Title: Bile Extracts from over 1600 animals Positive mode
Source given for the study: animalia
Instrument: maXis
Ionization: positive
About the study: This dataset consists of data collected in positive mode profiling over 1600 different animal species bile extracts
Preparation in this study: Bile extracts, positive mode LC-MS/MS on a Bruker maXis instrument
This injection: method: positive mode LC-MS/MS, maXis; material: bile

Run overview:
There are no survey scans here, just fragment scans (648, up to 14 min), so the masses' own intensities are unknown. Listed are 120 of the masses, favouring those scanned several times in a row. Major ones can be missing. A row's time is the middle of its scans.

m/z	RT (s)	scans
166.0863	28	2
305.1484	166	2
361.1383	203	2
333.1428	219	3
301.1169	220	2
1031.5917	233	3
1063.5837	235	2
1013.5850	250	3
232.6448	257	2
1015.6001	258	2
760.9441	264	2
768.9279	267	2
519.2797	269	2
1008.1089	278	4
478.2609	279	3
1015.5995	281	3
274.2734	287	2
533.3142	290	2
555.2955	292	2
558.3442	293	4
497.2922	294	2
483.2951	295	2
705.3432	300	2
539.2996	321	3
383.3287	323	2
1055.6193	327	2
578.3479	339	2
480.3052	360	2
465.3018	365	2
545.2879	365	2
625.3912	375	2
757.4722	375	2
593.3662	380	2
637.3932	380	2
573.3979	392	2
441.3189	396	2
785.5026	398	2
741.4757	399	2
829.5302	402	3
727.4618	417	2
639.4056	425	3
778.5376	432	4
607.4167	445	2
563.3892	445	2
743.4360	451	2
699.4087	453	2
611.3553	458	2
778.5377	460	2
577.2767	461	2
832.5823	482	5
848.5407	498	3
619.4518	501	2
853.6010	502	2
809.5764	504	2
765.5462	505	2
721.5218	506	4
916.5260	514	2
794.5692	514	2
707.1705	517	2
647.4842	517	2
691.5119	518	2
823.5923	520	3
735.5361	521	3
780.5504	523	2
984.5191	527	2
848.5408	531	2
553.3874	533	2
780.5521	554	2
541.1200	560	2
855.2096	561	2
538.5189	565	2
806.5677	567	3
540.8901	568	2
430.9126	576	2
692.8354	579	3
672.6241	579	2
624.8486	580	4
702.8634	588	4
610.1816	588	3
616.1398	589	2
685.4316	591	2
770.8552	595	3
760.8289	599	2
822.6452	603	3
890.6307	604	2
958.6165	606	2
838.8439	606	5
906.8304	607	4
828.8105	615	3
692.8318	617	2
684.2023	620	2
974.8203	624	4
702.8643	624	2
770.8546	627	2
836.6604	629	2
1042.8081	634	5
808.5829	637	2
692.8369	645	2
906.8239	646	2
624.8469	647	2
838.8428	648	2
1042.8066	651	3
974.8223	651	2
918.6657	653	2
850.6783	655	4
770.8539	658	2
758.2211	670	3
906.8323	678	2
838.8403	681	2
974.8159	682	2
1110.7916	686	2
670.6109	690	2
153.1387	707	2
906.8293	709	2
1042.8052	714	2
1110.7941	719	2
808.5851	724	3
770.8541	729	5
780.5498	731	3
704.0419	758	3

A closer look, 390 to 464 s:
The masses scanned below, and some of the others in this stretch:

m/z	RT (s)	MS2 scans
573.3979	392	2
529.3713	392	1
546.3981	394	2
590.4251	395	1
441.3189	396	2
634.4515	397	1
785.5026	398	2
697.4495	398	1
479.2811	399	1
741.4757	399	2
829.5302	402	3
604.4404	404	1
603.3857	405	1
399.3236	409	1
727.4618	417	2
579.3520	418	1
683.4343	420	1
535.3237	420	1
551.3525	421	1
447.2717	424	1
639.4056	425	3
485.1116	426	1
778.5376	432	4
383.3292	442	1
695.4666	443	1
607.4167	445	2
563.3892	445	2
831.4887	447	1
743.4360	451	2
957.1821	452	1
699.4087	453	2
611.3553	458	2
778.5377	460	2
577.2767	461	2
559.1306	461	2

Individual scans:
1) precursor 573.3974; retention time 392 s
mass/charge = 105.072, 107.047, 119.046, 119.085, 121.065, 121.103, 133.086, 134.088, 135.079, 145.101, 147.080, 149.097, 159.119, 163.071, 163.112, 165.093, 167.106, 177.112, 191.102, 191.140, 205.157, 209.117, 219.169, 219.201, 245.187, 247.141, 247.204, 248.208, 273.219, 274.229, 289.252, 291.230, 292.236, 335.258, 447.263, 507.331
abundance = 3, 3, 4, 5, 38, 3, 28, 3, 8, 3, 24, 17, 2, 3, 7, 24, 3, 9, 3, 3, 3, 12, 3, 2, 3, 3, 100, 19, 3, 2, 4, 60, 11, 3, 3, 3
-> Tentatively CCCCCCCCCc1ccc(OCCOCCOCCOCCOCCOCCOCCOCCO)cc1 (C31H56O9, [M+H]+). Confidence 0.51. Class: Phenol ethers.
Assigned peaks:
m/z 291.230 C19H31O2+
m/z 247.204 C17H27O+
m/z 209.117 C12H17O3+
m/z 163.112 C11H15O+
m/z 147.080 C10H11O+
m/z 135.079 C9H11O+
m/z 121.065 C8H9O+
m/z 119.085 C9H11+
Ranked candidates for C31H56O9 [M+H]+:
CCCCCCCCCc1ccc(OCCOCCOCCOCCOCCOCCOCCOCCO)cc1, p=51%
CCCCCCC(C)(C)c1ccc(OCCOCCOCCOCCOCCOCCOCCOCCO)cc1, p=3%
CCC(C)CCC(CC)c1ccc(OCCOCCOCCOCCOCCOCCOCCOCCO)cc1, p=3%
something else, p=43%

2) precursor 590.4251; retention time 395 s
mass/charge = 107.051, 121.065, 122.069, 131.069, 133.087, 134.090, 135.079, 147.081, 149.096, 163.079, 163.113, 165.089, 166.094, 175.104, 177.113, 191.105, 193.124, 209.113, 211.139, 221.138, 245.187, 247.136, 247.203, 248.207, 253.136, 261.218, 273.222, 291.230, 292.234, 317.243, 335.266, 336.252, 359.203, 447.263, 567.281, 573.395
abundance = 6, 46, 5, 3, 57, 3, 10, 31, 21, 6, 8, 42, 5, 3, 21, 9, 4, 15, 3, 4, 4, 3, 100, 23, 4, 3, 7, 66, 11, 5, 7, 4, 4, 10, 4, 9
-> Elutes with scan 1, and the two masses fit one molecule, C31H56O9, as [M+H]+ there and [M+NH4]+ here. [M+NH4]+ of C31H56O9; a weak lead is CCCCCCCCCc1ccc(OCCOCCOCCOCCOCCOCCOCCOCCO)cc1 or something close to it. Confidence 0.52. Class: Benzene and substituted derivatives.
Assigned peaks:
m/z 573.395 C31H57O9+ (NH3 lost)
m/z 359.203 C18H31O7+
m/z 291.230 C19H31O2+
m/z 273.222 C19H29O+
m/z 247.203 C17H27O+
m/z 193.124 C12H17O2+
m/z 191.105 C12H15O2+
m/z 165.089 C10H13O2+
m/z 149.096 C10H13O+
m/z 147.081 C10H11O+
m/z 121.065 C8H9O+
Ranked candidates for C31H56O9 [M+NH4]+:
CCCCCCC(C)(C)c1ccc(OCCOCCOCCOCCOCCOCCOCCOCCO)cc1, p=19%
CCCCCCCCCc1ccc(OCCOCCOCCOCCOCCOCCOCCOCCO)cc1, p=19%
something else, p=62%

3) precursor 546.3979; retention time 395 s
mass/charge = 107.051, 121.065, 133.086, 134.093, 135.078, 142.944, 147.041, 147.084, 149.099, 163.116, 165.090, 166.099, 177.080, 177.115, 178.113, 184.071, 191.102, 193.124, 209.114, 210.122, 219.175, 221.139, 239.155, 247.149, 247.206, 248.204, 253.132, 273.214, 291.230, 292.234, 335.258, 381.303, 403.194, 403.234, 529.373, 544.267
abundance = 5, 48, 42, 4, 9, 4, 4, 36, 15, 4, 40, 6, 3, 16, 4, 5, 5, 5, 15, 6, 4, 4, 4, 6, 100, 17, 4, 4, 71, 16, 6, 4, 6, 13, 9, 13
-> [M+NH4]+ of C29H52O8; a weak lead is CCCCCCCCCc1ccc(OCCOCCOCCOCCOCCOCCOCCO)cc1 or something close to it. Confidence 0.50.
Assigned peaks:
m/z 529.373 C29H53O8+ (NH3 lost)
m/z 403.234 C20H35O8+ (C9H21N lost)
m/z 291.230 C19H31O2+
m/z 247.206 C17H27O+
m/z 247.149 C19H19+
m/z 219.175 C15H23O+
m/z 165.090 C10H13O2+
m/z 121.065 C8H9O+
Ranked candidates for C29H52O8 [M+NH4]+:
CCCCCCCCCc1ccc(OCCOCCOCCOCCOCCOCCOCCO)cc1, p=21%
CCCCCCC(C)(C)c1ccc(OCCOCCOCCOCCOCCOCCOCCO)cc1, p=17%
something else, p=62%

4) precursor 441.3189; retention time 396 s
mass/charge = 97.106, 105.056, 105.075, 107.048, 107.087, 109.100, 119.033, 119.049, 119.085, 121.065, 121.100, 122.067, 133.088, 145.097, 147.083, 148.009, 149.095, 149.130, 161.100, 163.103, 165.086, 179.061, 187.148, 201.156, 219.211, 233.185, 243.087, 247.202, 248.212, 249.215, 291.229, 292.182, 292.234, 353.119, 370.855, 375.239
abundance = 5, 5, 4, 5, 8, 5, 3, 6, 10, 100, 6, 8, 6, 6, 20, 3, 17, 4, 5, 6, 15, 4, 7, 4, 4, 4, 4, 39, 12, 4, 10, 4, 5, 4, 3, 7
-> [M+H]+ of C25H44O6; a weak lead is CCCCCCCCCc1ccc(OCCOCCOCCOCCOCCO)cc1 or something close to it. This scan alone may not settle the call. Confidence 0.52.
Assigned peaks:
m/z 291.229 C19H31O2+ (C6H14O4 lost)
m/z 219.211 C16H27+
m/z 187.148 C14H19+
m/z 149.095 C10H13O+
m/z 121.100 C9H13+
m/z 121.065 C8H9O+
m/z 119.085 C9H11+
m/z 119.049 C8H7O+
m/z 109.100 C8H13+
m/z 107.087 C8H11+
m/z 107.048 C7H7O+
m/z 105.056 C4H9O3+
Ranked candidates for C25H44O6 [M+H]+:
CCCCCCCCCc1ccc(OCCOCCOCCOCCOCCO)cc1, p=19%
CCCCCCC(C)(C)c1ccc(OCCOCCOCCOCCOCCO)cc1, p=8%
CCC(C)CCC(CC)c1ccc(OCCOCCOCCOCCOCCO)cc1, p=3%
something else, p=70%

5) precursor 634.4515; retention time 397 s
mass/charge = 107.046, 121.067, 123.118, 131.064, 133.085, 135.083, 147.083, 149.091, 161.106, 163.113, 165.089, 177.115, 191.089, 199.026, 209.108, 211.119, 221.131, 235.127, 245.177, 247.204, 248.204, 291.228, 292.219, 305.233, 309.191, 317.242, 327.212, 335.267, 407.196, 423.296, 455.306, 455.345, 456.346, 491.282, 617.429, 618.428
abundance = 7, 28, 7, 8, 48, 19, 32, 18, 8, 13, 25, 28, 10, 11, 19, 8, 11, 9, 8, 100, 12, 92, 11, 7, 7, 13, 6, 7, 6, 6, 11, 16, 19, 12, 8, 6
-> Composition C33H64NO10+; not identified further. This scan alone may not settle the call.

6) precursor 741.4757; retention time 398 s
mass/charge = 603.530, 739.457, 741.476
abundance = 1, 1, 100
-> Ion formula probably C38H70NaO12+. This ion alone may not settle the call.

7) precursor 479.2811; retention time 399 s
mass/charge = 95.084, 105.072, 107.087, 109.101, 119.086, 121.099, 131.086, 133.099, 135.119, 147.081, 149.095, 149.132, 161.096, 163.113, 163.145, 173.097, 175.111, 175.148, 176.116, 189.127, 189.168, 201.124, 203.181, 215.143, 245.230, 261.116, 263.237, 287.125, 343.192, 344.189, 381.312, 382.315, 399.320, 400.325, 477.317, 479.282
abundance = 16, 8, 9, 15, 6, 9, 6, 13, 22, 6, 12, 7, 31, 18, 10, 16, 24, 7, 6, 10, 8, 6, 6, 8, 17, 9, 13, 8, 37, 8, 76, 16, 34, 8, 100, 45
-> Ion formula probably C27H43O5S+. This ion alone may not settle the call. Confidence 0.81.
Assigned peaks:
m/z 479.282 C27H43O5S+ (precursor)
m/z 381.312 C27H41O+ (H2O4S lost)
m/z 287.125 C17H19O4+
m/z 263.237 C18H31O+
m/z 261.116 C12H21O4S+
m/z 245.230 C15H33S+
m/z 215.143 C15H19O+
m/z 189.168 C11H25S+
m/z 189.127 C13H17O+
m/z 175.148 C13H19+
m/z 175.111 C12H15O+
m/z 173.097 C12H13O+
m/z 161.096 C11H13O+
m/z 149.132 C11H17+
m/z 149.095 C10H13O+
m/z 147.081 C10H11O+
m/z 131.086 C10H11+
m/z 119.086 C9H11+
m/z 109.101 C8H13+
m/z 105.072 C5H13S+
m/z 95.084 C7H11+

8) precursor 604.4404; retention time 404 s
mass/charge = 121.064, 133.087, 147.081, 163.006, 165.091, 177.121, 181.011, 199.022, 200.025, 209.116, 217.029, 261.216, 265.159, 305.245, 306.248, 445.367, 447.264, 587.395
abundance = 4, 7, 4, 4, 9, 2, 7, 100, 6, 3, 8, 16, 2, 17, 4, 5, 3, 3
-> C32H62NO9+; most likely C32H58O9 as [M+NH4]+. No structure assigned. This scan alone may not settle the call. Confidence 0.86.
Assigned peaks:
m/z 445.367 C29H49O3+
m/z 305.245 C20H33O2+
m/z 199.022 C8H7O6+
m/z 165.091 C10H13O2+
m/z 147.081 C10H11O+

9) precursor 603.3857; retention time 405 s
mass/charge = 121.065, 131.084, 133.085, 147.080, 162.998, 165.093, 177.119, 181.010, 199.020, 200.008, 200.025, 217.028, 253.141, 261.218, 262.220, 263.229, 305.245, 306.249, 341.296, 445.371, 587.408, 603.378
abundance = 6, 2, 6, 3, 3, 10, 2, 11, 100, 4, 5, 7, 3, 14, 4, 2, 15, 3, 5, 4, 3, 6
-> Ion formula probably C33H56NaO8+. Confidence 0.54.
Assigned peaks:
m/z 199.020 C6H8NaO6+
m/z 181.010 C6H6NaO5+
m/z 121.065 C8H9O+

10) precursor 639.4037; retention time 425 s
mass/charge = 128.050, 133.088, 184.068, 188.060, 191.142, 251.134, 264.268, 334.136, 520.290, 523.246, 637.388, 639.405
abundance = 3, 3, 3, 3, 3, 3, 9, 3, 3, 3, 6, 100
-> Ion formula probably C33H60NaO10+. This ion alone may not settle the call.

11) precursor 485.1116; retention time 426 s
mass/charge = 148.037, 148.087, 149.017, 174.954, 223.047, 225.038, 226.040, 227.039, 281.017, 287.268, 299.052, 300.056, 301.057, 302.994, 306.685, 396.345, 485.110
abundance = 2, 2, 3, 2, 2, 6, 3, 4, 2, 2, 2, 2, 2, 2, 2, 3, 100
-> Ion formula probably C23H21F3N2NaO3S+. This ion alone may not settle the call. Confidence 0.85.

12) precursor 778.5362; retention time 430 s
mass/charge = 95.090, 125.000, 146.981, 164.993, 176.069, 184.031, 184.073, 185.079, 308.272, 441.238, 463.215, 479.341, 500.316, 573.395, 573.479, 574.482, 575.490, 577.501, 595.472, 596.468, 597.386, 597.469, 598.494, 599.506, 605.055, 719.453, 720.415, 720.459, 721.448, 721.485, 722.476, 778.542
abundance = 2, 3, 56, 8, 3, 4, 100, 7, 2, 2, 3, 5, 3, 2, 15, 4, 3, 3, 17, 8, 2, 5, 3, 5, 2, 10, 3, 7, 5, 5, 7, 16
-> Lipid PC 36:6 (C44H76NO8P, [M+H]+); chains and positions are not fixed. Confidence 0.95.
Assigned peaks:
m/z 778.542 C44H77NO8P+ (precursor)
m/z 722.476 C40H69NO8P+ (C4H8 lost)
m/z 721.485 C41H70O8P+ (C3H7N lost)
m/z 720.459 C40H67NO8P+ (C4H10 lost)
m/z 599.506 C39H67O4+ (C5H10NO4P lost)
m/z 185.079 C9H13O4+
m/z 184.073 C5H15NO4P+
m/z 164.993 C4H6O5P+

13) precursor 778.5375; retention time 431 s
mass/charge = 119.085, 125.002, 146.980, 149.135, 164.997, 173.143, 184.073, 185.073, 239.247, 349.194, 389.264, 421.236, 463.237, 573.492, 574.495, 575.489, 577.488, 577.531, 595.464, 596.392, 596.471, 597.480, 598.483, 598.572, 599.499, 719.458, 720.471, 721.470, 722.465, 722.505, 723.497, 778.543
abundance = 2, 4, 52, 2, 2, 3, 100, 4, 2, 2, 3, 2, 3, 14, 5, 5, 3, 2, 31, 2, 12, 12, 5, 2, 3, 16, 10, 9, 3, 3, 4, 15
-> Lipid PC 36:6 (C44H76NO8P, [M+H]+); chains and positions are not fixed. Confidence 0.96.
Assigned peaks:
m/z 778.543 C44H77NO8P+ (precursor)
m/z 719.458 C41H68O8P+ (C3H9N lost)
m/z 184.073 C5H15NO4P+

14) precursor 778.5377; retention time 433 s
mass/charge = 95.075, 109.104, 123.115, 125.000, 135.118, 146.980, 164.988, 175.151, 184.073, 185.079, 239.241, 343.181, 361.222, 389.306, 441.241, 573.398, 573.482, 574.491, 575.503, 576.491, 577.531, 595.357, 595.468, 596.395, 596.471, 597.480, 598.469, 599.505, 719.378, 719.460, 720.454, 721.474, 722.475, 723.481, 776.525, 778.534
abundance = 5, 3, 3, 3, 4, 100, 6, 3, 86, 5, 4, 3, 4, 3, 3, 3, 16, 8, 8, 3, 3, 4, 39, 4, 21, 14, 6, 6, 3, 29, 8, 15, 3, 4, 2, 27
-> C42H78NNaO8P+; most likely C42H78NO8P as [M+Na]+. No structure assigned. Confidence 0.85. Class: Glycerophospholipids.
Assigned peaks:
m/z 778.534 C42H78NNaO8P+ (precursor)
m/z 721.474 C39H71NaO8P+ (C3H7N lost)
m/z 720.454 C38H68NNaO8P+ (C4H10 lost)
m/z 719.460 C39H69NaO8P+ (C3H9N lost)
m/z 146.980 C2H5NaO4P+

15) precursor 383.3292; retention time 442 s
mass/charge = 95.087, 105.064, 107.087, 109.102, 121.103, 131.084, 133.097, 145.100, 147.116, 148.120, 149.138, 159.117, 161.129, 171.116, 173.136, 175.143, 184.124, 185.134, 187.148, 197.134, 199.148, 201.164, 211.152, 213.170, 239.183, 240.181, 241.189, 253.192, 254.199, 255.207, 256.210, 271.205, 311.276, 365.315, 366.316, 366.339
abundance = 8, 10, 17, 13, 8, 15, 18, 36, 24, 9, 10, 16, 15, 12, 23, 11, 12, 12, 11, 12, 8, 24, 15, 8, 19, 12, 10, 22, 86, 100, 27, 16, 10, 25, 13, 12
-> Ion formula probably C27H43O+. This ion alone may not settle the call. Some main peaks are unassigned, so the spectrum may be mixed.

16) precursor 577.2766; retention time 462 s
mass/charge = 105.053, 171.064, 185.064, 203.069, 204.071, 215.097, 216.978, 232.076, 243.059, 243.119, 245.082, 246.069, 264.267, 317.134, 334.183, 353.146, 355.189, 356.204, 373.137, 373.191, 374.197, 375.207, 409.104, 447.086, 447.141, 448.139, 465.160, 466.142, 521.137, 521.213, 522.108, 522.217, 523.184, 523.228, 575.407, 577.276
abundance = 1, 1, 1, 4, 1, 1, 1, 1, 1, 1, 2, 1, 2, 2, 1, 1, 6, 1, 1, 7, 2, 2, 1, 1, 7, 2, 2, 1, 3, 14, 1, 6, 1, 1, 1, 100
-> C32H42NaO8+; most likely C32H42O8 as [M+Na]+. No structure assigned. Confidence 0.88.
Assigned peaks:
m/z 577.276 C32H42NaO8+ (precursor)
m/z 521.213 C28H34NaO8+ (C4H8 lost)
m/z 447.141 C24H24NaO7+ (C8H18O lost)
m/z 375.207 C29H27+
m/z 373.137 C22H22NaO4+
m/z 245.082 C14H13O4+
m/z 243.119 C10H20NaO5+
m/z 185.064 C5H13O7+

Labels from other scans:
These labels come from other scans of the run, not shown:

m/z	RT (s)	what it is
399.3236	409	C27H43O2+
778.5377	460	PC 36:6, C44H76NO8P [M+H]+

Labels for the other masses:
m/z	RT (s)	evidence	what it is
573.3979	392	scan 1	tentatively CCCCCCCCCc1ccc(OCCOCCOCCOCCOCCOCCOCCOCCO)cc1, C31H56O9 [M+H]+, usually a lab contaminant
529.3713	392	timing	probably [M+H]+ of the molecule that gives 546.3981 (tentatively CCCCCCCCCc1ccc(OCCOCCOCCOCCOCCOCCOCCO)cc1 or an isomer), usually a lab contaminant
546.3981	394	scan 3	tentatively CCCCCCCCCc1ccc(OCCOCCOCCOCCOCCOCCOCCO)cc1 or an isomer, C29H52O8 [M+NH4]+, usually a lab contaminant
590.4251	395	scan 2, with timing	probably [M+NH4]+ of the molecule that gives 573.3979 (tentatively CCCCCCCCCc1ccc(OCCOCCOCCOCCOCCOCCOCCOCCO)cc1), usually a lab contaminant
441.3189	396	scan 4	tentatively CCCCCCCCCc1ccc(OCCOCCOCCOCCOCCO)cc1 or an isomer, C25H44O6 [M+H]+, usually a lab contaminant
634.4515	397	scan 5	probably C33H64NO10+
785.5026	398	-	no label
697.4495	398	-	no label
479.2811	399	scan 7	tentatively C27H43O5S+
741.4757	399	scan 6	tentatively C38H70NaO12+
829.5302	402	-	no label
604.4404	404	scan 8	probably C32H58O9 [M+NH4]+
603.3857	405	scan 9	tentatively C33H56NaO8+
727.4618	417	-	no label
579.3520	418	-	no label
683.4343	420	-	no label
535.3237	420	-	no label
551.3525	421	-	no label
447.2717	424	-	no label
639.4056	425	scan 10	tentatively C33H60NaO10+
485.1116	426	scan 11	tentatively C23H21F3N2NaO3S+
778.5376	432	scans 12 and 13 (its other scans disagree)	PC 36:6, C44H76NO8P [M+H]+
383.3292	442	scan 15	tentatively C27H43O+ (the spectrum may be mixed)
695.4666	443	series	likely a PEG-type polymer or detergent, in a series 44.026 Da apart in neutral mass
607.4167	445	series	likely a PEG-type polymer or detergent, in a series 44.026 Da apart in neutral mass
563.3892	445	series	likely a PEG-type polymer or detergent, in a series 44.026 Da apart in neutral mass
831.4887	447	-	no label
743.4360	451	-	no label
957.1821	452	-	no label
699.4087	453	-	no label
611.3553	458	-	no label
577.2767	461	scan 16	probably C32H42O8 [M+Na]+
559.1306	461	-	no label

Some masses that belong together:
- At 392 s, 2 masses probably come from one molecule, tentatively CCCCCCCCCc1ccc(OCCOCCOCCOCCOCCOCCOCCOCCO)cc1 (C31H56O9), usually a lab contaminant: 573.3979 [M+H]+ and 590.4251 [M+NH4]+.
- At 394 s, 2 masses probably come from one molecule, tentatively CCCCCCCCCc1ccc(OCCOCCOCCOCCOCCOCCOCCO)cc1 or an isomer (C29H52O8), usually a lab contaminant: 546.3981 [M+NH4]+ and 529.3713 [M+H]+.